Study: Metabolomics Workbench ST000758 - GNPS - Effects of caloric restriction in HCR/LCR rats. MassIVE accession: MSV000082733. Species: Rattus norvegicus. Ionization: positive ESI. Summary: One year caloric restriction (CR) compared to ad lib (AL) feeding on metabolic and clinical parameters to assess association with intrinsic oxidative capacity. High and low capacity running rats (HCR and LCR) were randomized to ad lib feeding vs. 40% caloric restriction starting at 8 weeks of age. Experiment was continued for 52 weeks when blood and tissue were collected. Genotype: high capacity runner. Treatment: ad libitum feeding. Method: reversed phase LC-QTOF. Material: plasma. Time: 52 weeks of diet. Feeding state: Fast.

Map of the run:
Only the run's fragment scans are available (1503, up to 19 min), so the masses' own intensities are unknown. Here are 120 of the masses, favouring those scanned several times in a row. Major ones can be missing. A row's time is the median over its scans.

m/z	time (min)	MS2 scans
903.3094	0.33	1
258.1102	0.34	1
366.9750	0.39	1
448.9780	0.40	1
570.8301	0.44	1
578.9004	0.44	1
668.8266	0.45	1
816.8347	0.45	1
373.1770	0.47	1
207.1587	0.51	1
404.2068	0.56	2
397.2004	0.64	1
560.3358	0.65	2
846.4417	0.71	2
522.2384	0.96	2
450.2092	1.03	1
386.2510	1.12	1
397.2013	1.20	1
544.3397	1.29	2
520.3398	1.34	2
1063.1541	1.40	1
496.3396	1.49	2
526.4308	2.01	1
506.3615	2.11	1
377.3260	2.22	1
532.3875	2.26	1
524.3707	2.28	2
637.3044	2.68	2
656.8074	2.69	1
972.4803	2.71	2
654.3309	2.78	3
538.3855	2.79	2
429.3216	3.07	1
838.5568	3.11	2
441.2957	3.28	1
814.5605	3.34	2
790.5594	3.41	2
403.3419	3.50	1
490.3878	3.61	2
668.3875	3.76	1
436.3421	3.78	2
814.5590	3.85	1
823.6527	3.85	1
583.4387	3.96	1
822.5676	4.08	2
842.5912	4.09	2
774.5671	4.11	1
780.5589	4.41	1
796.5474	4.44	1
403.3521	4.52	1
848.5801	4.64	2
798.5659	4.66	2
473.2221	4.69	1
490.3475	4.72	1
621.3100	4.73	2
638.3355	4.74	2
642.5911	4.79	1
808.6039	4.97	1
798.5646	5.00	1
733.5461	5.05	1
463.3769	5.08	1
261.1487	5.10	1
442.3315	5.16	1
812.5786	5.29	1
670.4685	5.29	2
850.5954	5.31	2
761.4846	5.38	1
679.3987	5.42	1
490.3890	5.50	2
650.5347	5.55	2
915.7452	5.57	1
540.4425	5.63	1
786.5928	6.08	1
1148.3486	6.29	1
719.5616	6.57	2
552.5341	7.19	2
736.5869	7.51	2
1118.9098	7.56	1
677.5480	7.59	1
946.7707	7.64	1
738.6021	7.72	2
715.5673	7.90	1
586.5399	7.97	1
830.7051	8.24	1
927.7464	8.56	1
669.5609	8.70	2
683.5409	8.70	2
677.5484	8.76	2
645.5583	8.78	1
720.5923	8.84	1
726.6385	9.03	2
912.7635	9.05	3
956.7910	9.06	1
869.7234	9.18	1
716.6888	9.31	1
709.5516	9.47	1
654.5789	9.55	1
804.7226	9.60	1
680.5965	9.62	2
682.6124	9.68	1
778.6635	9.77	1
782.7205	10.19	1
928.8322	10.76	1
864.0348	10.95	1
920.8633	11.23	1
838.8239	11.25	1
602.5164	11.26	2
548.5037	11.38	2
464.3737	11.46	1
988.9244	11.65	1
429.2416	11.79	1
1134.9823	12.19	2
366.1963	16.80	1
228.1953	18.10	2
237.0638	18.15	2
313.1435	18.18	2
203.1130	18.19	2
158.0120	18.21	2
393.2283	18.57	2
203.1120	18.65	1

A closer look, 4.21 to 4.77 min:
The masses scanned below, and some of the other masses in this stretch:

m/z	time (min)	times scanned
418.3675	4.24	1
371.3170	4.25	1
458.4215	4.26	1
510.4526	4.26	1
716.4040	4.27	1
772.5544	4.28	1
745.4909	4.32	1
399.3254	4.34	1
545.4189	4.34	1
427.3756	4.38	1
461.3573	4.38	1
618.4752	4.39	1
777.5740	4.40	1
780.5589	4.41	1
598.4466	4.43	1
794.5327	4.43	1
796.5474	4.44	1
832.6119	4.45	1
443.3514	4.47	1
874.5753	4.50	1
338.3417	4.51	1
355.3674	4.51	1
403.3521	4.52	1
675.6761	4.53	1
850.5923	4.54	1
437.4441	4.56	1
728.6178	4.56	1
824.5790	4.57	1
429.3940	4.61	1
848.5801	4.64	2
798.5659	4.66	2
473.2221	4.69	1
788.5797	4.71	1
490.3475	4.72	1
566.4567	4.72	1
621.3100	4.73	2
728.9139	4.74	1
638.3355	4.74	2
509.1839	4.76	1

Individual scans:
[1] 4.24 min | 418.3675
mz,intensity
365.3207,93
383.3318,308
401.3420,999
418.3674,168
The ion is C27H48NO2+.
Fragment ions:
  418.3674 = C27H48NO2+ (precursor)
  401.3420 = C27H45O2+
  383.3318 = C27H43O+
  365.3207 = C27H41+

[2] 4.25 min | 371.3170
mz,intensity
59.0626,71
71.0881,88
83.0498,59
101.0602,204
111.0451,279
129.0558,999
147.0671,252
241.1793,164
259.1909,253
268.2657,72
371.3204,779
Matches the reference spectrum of Di(2-ethylhexyl) adipate. Formula C22H42O4, ion [M+H]+, structure CCCCC(CC)COC(=O)CCCCC(=O)OCC(CC)CCCC. (Lipids and lipid-like molecules / Fatty Acyls).
Fragment ions:
  371.3204 = C22H43O4+ (precursor)
  259.1909 = C14H27O4+ (*OC(=O)CCCCC(=O)OCC(CC)CCCC)
  241.1793 = C14H25O3+ (*C(=O)CCCCC(=O)OCC(CC)CCCC)
  129.0558 = C6H9O3+
  111.0451 = C6H7O2+
  101.0602 = C5H9O2+
  83.0498 = C5H7O+

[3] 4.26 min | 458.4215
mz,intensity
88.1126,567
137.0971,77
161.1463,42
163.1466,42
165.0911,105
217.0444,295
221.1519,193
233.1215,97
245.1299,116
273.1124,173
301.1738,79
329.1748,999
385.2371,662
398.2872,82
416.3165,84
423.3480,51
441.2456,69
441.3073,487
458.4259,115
Fragments with one fitting formula: 137.0971 C9H13O+, 88.1126 C5H14N+. Formula: undetermined. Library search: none.

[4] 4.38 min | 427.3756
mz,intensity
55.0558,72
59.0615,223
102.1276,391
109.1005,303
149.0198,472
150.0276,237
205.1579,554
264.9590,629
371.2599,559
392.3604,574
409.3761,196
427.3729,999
Fragments with one fitting formula: 102.1276 C6H16N+, 59.0615 C2H7N2+. Formula: undetermined. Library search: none.

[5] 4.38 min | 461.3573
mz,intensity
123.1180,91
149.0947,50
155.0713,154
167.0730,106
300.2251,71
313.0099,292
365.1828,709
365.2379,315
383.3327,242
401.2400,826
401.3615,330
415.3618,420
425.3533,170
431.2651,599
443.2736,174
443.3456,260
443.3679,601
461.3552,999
Fragments with one fitting formula: 155.0713 C8H11O3+, 123.1180 C9H15+. Formula: undetermined. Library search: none.

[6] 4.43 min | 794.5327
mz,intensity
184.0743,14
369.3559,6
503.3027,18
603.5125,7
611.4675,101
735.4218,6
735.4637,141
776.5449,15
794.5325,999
Probably PC 34:3;O, C42H78NO9P, as [M+Na]+.
Fragment ions:
  794.5325 = C42H78NNaO9P+ (precursor)
  735.4637 = C39H69NaO9P+

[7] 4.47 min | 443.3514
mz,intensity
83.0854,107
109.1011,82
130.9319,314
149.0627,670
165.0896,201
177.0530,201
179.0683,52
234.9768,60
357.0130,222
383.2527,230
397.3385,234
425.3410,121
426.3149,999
Losses from the precursor: H2O to 425.3410. Fragments with one fitting formula: 109.1011 C8H13+, 83.0854 C6H11+. Formula: undetermined. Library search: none.

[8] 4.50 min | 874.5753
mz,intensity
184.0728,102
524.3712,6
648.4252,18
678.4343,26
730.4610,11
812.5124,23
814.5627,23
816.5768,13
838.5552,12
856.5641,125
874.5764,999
Ion formula probably C46H85NO12P+.
Fragment ions:
  874.5764 = C46H85NO12P+ (precursor)
  816.5768 = C44H83NO10P+
  814.5627 = C44H81NO10P+
  812.5124 = C43H75NO11P+
  678.4343 = C34H65NO10P+
  648.4252 = C33H63NO9P+
  524.3712 = C26H55NO7P+
  184.0728 = C5H15NO4P+
Possible structures for C46H84NO12P [M+H]+ (probability):
  CCC=CCC(O)C=CC1OC(O)CC(O)C1CC=CCCCC(=O)OC(COC(=O)CCCCCCCCCCCCCCCCC)COP(=O)([O-])OCC[N+](C)(C)C 22%
  CCCCCCCCCCCCCCCCCC(=O)OCC(COP(=O)([O-])OCC[N+](C)(C)C)OC(=O)CCCC=CCC1C2CC(OO2)C1C=CC(CCCCC)OO 10%
  CCCCCCC=CCCCCCCCCCC(=O)OC(COC(=O)CCCCC(=O)CC1C(O)CC(O)C1C=CC(O)CCCCC)COP(=O)([O-])OCC[N+](C)(C)C 7%
  CCCCCCC=CCCCCCCCCCC(=O)OC(COC(=O)CCCC=CCC1C(O)CC(O)OC1C=CC(O)CCCCC)COP(=O)([O-])OCC[N+](C)(C)C 3%
  none of these 58%

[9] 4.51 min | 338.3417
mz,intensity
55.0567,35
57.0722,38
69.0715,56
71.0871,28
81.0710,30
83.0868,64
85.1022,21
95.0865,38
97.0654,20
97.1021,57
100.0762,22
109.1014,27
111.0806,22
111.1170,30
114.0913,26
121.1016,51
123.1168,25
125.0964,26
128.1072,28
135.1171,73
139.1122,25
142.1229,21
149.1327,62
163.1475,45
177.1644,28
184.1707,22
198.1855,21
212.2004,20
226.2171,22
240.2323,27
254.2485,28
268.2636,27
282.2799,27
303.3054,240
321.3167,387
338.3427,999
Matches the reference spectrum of FA 22:1 amide: C22H43NO, ion [M+H]+.
Fragment ions:
  338.3427 = C22H44NO+ (precursor)
  321.3167 = C22H41O+
  303.3054 = C22H39+
  254.2485 = C16H32NO+
  240.2323 = C15H30NO+
  226.2171 = C14H28NO+
  212.2004 = C13H26NO+
  198.1855 = C12H24NO+
  184.1707 = C11H22NO+
  177.1644 = C13H21+
  163.1475 = C12H19+
  149.1327 = C11H17+
  142.1229 = C8H16NO+
  139.1122 = C9H15O+
  135.1171 = C10H15+
  128.1072 = C7H14NO+
  125.0964 = C8H13O+
  123.1168 = C9H15+
  121.1016 = C9H13+
  114.0913 = C6H12NO+
  111.1170 = C8H15+
  111.0806 = C7H11O+
  109.1014 = C8H13+
  100.0762 = C5H10NO+
  97.1021 = C7H13+
  97.0654 = C6H9O+
  95.0865 = C7H11+
  85.1022 = C6H13+
  83.0868 = C6H11+
  81.0710 = C6H9+

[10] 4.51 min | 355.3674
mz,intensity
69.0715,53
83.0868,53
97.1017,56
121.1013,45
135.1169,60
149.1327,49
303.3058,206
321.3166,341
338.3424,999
Appears at about the same time as scan 9, and the two masses fit one molecule, C22H43NO, as [M+H]+ there and [M+NH4]+ here. So this ion is probably C22H47N2O+.
Fragment ions:
  338.3424 = C22H44NO+
  149.1327 = C11H17+
  135.1169 = C10H15+
  121.1013 = C9H13+
  97.1017 = C7H13+
  83.0868 = C6H11+

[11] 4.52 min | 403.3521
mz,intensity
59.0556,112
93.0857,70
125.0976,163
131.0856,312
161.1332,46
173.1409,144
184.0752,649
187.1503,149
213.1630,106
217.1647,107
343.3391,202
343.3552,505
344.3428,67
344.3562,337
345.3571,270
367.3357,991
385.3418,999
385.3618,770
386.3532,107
Losses from the precursor: H2O to 385.3418. Fragments with one fitting formula: 131.0856 C10H11+. Formula: undetermined. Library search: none.

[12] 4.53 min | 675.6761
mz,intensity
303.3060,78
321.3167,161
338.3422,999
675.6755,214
Appears at about the same time as scan 9, and the two masses fit one molecule, C22H43NO, as [M+H]+ there and [2M+H]+ here. The ion is then C44H87N2O2+.
Fragment ions:
  675.6755 = C44H87N2O2+ (precursor)
  338.3422 = C22H44NO+
  321.3167 = C22H41O+
  303.3060 = C22H39+

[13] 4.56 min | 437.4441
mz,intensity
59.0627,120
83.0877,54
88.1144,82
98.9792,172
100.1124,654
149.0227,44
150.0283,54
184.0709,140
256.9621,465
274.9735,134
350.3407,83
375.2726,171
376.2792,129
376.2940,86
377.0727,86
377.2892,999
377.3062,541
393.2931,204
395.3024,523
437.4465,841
C28H57N2O+; most likely C28H56N2O as [M+H]+. No structure assigned.

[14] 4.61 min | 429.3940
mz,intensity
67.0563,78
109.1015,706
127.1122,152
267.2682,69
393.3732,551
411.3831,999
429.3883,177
C26H53O4+; most likely C26H52O4 as [M+H]+. No structure assigned.
Fragment ions:
  411.3831 = C26H51O3+
  393.3732 = C26H49O2+
  267.2682 = C18H35O+
  127.1122 = C8H15O+
  109.1015 = C8H13+

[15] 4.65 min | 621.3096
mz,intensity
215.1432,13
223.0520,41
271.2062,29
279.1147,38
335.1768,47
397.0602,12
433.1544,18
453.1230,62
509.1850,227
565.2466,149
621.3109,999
C33H51O7P2+; most likely C33H50O7P2 as [M+H]+. No structure assigned.
Fragment ions:
  621.3109 = C33H51O7P2+ (precursor)
  565.2466 = C29H43O7P2+
  509.1850 = C25H35O7P2+
  453.1230 = C21H27O7P2+
  433.1544 = C19H31O7P2+
  397.0602 = C17H19O7P2+
  271.2062 = C19H27O+
  223.0520 = C11H12O3P+
  215.1432 = C15H19O+

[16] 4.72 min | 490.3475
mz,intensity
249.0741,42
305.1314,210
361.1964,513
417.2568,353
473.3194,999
Ion formula probably C29H49NO3P+. Class: Benzene and substituted derivatives.
Fragment ions:
  473.3194 = C29H46O3P+
  417.2568 = C25H38O3P+
  305.1314 = C17H22O3P+

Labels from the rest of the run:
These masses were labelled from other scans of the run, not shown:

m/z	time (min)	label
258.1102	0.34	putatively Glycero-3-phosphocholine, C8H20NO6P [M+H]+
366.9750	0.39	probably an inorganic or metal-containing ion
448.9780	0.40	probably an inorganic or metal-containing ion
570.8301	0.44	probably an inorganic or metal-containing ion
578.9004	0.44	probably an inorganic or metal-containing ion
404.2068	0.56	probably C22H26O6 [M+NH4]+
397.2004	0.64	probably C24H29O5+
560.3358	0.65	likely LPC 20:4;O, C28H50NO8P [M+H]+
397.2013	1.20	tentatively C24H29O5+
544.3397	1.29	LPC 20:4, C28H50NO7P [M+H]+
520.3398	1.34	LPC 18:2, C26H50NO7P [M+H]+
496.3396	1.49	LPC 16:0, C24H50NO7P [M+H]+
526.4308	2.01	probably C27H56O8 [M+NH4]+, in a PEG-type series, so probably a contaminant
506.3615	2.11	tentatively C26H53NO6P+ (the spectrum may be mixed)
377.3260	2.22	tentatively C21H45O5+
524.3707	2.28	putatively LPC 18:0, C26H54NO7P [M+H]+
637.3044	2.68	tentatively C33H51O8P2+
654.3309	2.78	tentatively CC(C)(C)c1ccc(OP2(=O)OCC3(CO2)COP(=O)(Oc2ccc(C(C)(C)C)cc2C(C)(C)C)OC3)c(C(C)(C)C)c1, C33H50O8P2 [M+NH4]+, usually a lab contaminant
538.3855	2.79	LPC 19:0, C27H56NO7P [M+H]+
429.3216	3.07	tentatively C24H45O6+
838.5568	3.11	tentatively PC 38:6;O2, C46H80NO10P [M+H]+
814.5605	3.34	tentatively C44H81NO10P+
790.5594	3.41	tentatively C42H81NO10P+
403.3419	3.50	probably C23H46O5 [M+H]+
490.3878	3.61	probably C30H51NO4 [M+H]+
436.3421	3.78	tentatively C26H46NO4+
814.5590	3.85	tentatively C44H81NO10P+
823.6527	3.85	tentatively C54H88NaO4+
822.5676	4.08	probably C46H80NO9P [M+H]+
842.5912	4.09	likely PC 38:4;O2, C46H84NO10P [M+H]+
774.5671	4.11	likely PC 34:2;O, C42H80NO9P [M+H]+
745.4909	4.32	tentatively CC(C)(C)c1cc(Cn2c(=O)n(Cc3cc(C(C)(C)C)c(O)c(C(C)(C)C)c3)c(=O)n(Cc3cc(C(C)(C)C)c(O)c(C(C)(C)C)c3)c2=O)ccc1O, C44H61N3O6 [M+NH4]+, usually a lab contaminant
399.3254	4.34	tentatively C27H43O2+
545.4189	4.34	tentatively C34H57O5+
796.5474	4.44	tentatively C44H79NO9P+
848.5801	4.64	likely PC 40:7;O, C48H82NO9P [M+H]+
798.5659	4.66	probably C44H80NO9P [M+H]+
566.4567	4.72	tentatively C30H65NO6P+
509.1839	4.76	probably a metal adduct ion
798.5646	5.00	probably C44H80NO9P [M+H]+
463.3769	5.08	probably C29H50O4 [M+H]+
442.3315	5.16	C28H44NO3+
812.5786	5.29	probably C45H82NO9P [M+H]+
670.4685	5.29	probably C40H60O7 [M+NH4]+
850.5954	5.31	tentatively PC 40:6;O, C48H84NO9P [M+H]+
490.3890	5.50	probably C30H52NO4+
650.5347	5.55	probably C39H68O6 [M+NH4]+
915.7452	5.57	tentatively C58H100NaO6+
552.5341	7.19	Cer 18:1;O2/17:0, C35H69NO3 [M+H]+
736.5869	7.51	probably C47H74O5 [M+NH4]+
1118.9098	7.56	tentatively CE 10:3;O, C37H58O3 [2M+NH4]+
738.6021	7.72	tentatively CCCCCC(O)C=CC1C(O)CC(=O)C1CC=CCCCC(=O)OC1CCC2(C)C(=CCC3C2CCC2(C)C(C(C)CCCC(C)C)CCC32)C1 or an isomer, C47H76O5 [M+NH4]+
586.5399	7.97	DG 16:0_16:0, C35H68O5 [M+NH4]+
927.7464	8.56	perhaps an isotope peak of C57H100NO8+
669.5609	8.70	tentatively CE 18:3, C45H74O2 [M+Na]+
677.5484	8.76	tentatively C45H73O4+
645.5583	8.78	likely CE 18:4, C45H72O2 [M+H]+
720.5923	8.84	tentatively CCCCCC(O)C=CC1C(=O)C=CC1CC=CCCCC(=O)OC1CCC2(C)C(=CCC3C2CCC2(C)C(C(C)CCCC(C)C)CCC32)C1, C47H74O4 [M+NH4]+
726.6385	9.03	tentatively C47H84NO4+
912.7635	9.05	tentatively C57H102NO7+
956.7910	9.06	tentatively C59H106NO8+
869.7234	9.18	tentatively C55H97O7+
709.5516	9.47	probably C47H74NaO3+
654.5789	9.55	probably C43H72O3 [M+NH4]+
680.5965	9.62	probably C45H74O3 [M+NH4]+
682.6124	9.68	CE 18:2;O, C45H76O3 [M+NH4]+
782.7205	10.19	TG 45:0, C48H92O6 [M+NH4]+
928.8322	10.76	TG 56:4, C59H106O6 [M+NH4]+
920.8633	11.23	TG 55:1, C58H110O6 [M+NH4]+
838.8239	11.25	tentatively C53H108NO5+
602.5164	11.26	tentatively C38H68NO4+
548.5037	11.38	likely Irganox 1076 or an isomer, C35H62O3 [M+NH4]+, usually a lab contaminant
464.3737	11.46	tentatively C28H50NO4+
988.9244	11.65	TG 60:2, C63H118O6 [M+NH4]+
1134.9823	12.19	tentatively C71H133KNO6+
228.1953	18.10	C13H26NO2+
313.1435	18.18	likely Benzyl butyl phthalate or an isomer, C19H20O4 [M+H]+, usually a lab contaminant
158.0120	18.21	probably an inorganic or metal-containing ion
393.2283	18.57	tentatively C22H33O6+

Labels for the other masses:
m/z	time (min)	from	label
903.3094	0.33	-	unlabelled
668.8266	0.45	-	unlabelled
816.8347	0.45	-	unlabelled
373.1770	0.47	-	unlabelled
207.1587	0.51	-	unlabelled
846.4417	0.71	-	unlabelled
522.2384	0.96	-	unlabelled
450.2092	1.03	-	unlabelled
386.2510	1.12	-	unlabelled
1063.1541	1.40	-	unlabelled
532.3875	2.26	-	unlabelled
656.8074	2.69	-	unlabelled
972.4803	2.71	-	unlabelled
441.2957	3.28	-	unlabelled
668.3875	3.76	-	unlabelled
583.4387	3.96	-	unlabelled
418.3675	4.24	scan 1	C27H48NO2+
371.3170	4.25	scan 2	putatively Di(2-ethylhexyl) adipate, C22H42O4 [M+H]+, usually a lab contaminant
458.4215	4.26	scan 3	unlabelled
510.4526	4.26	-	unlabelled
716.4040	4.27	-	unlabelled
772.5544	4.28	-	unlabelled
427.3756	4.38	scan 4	unlabelled
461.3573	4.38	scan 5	unlabelled
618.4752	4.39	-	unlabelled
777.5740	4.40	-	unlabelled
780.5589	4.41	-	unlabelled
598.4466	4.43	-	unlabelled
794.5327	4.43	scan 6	likely PC 34:3;O, C42H78NO9P [M+Na]+
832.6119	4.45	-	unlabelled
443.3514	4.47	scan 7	unlabelled
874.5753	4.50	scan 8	tentatively C46H85NO12P+
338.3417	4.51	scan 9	putatively FA 22:1 amide, C22H43NO [M+H]+, usually a lab contaminant
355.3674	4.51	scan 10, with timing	probably [M+NH4]+ of the molecule that gives 338.3417 (putatively FA 22:1 amide), usually a lab contaminant
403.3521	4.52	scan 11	unlabelled
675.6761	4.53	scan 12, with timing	probably [2M+H]+ of the molecule that gives 338.3417 (putatively FA 22:1 amide), usually a lab contaminant
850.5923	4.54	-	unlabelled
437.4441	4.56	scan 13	probably C28H56N2O [M+H]+
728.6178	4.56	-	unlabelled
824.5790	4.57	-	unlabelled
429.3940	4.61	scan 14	probably C26H52O4 [M+H]+
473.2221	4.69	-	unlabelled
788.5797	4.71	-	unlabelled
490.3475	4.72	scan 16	tentatively C29H49NO3P+
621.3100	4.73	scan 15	probably C33H50O7P2 [M+H]+
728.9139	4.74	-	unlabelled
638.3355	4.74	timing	probably [M+NH4]+ of the molecule that gives 621.3100 (C33H50O7P2)
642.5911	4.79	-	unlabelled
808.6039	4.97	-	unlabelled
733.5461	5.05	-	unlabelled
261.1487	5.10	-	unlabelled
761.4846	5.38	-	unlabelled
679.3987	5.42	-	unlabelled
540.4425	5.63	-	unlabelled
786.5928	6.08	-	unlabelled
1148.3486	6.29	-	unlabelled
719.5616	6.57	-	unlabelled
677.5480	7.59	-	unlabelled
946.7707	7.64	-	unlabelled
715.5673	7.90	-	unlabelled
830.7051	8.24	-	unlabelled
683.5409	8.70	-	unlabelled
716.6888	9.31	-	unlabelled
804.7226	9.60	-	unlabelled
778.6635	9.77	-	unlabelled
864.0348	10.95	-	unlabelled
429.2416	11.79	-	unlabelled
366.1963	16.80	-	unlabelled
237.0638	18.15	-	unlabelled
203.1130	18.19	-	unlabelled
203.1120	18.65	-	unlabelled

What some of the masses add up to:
- At 4.51 min, 3 masses probably come from one molecule, putatively FA 22:1 amide (C22H43NO), usually a lab contaminant: 338.3417 [M+H]+, 355.3674 [M+NH4]+ and 675.6761 [2M+H]+.
- At 4.73 min, 2 masses probably come from one molecule, C33H50O7P2: 621.3100 [M+H]+ and 638.3355 [M+NH4]+.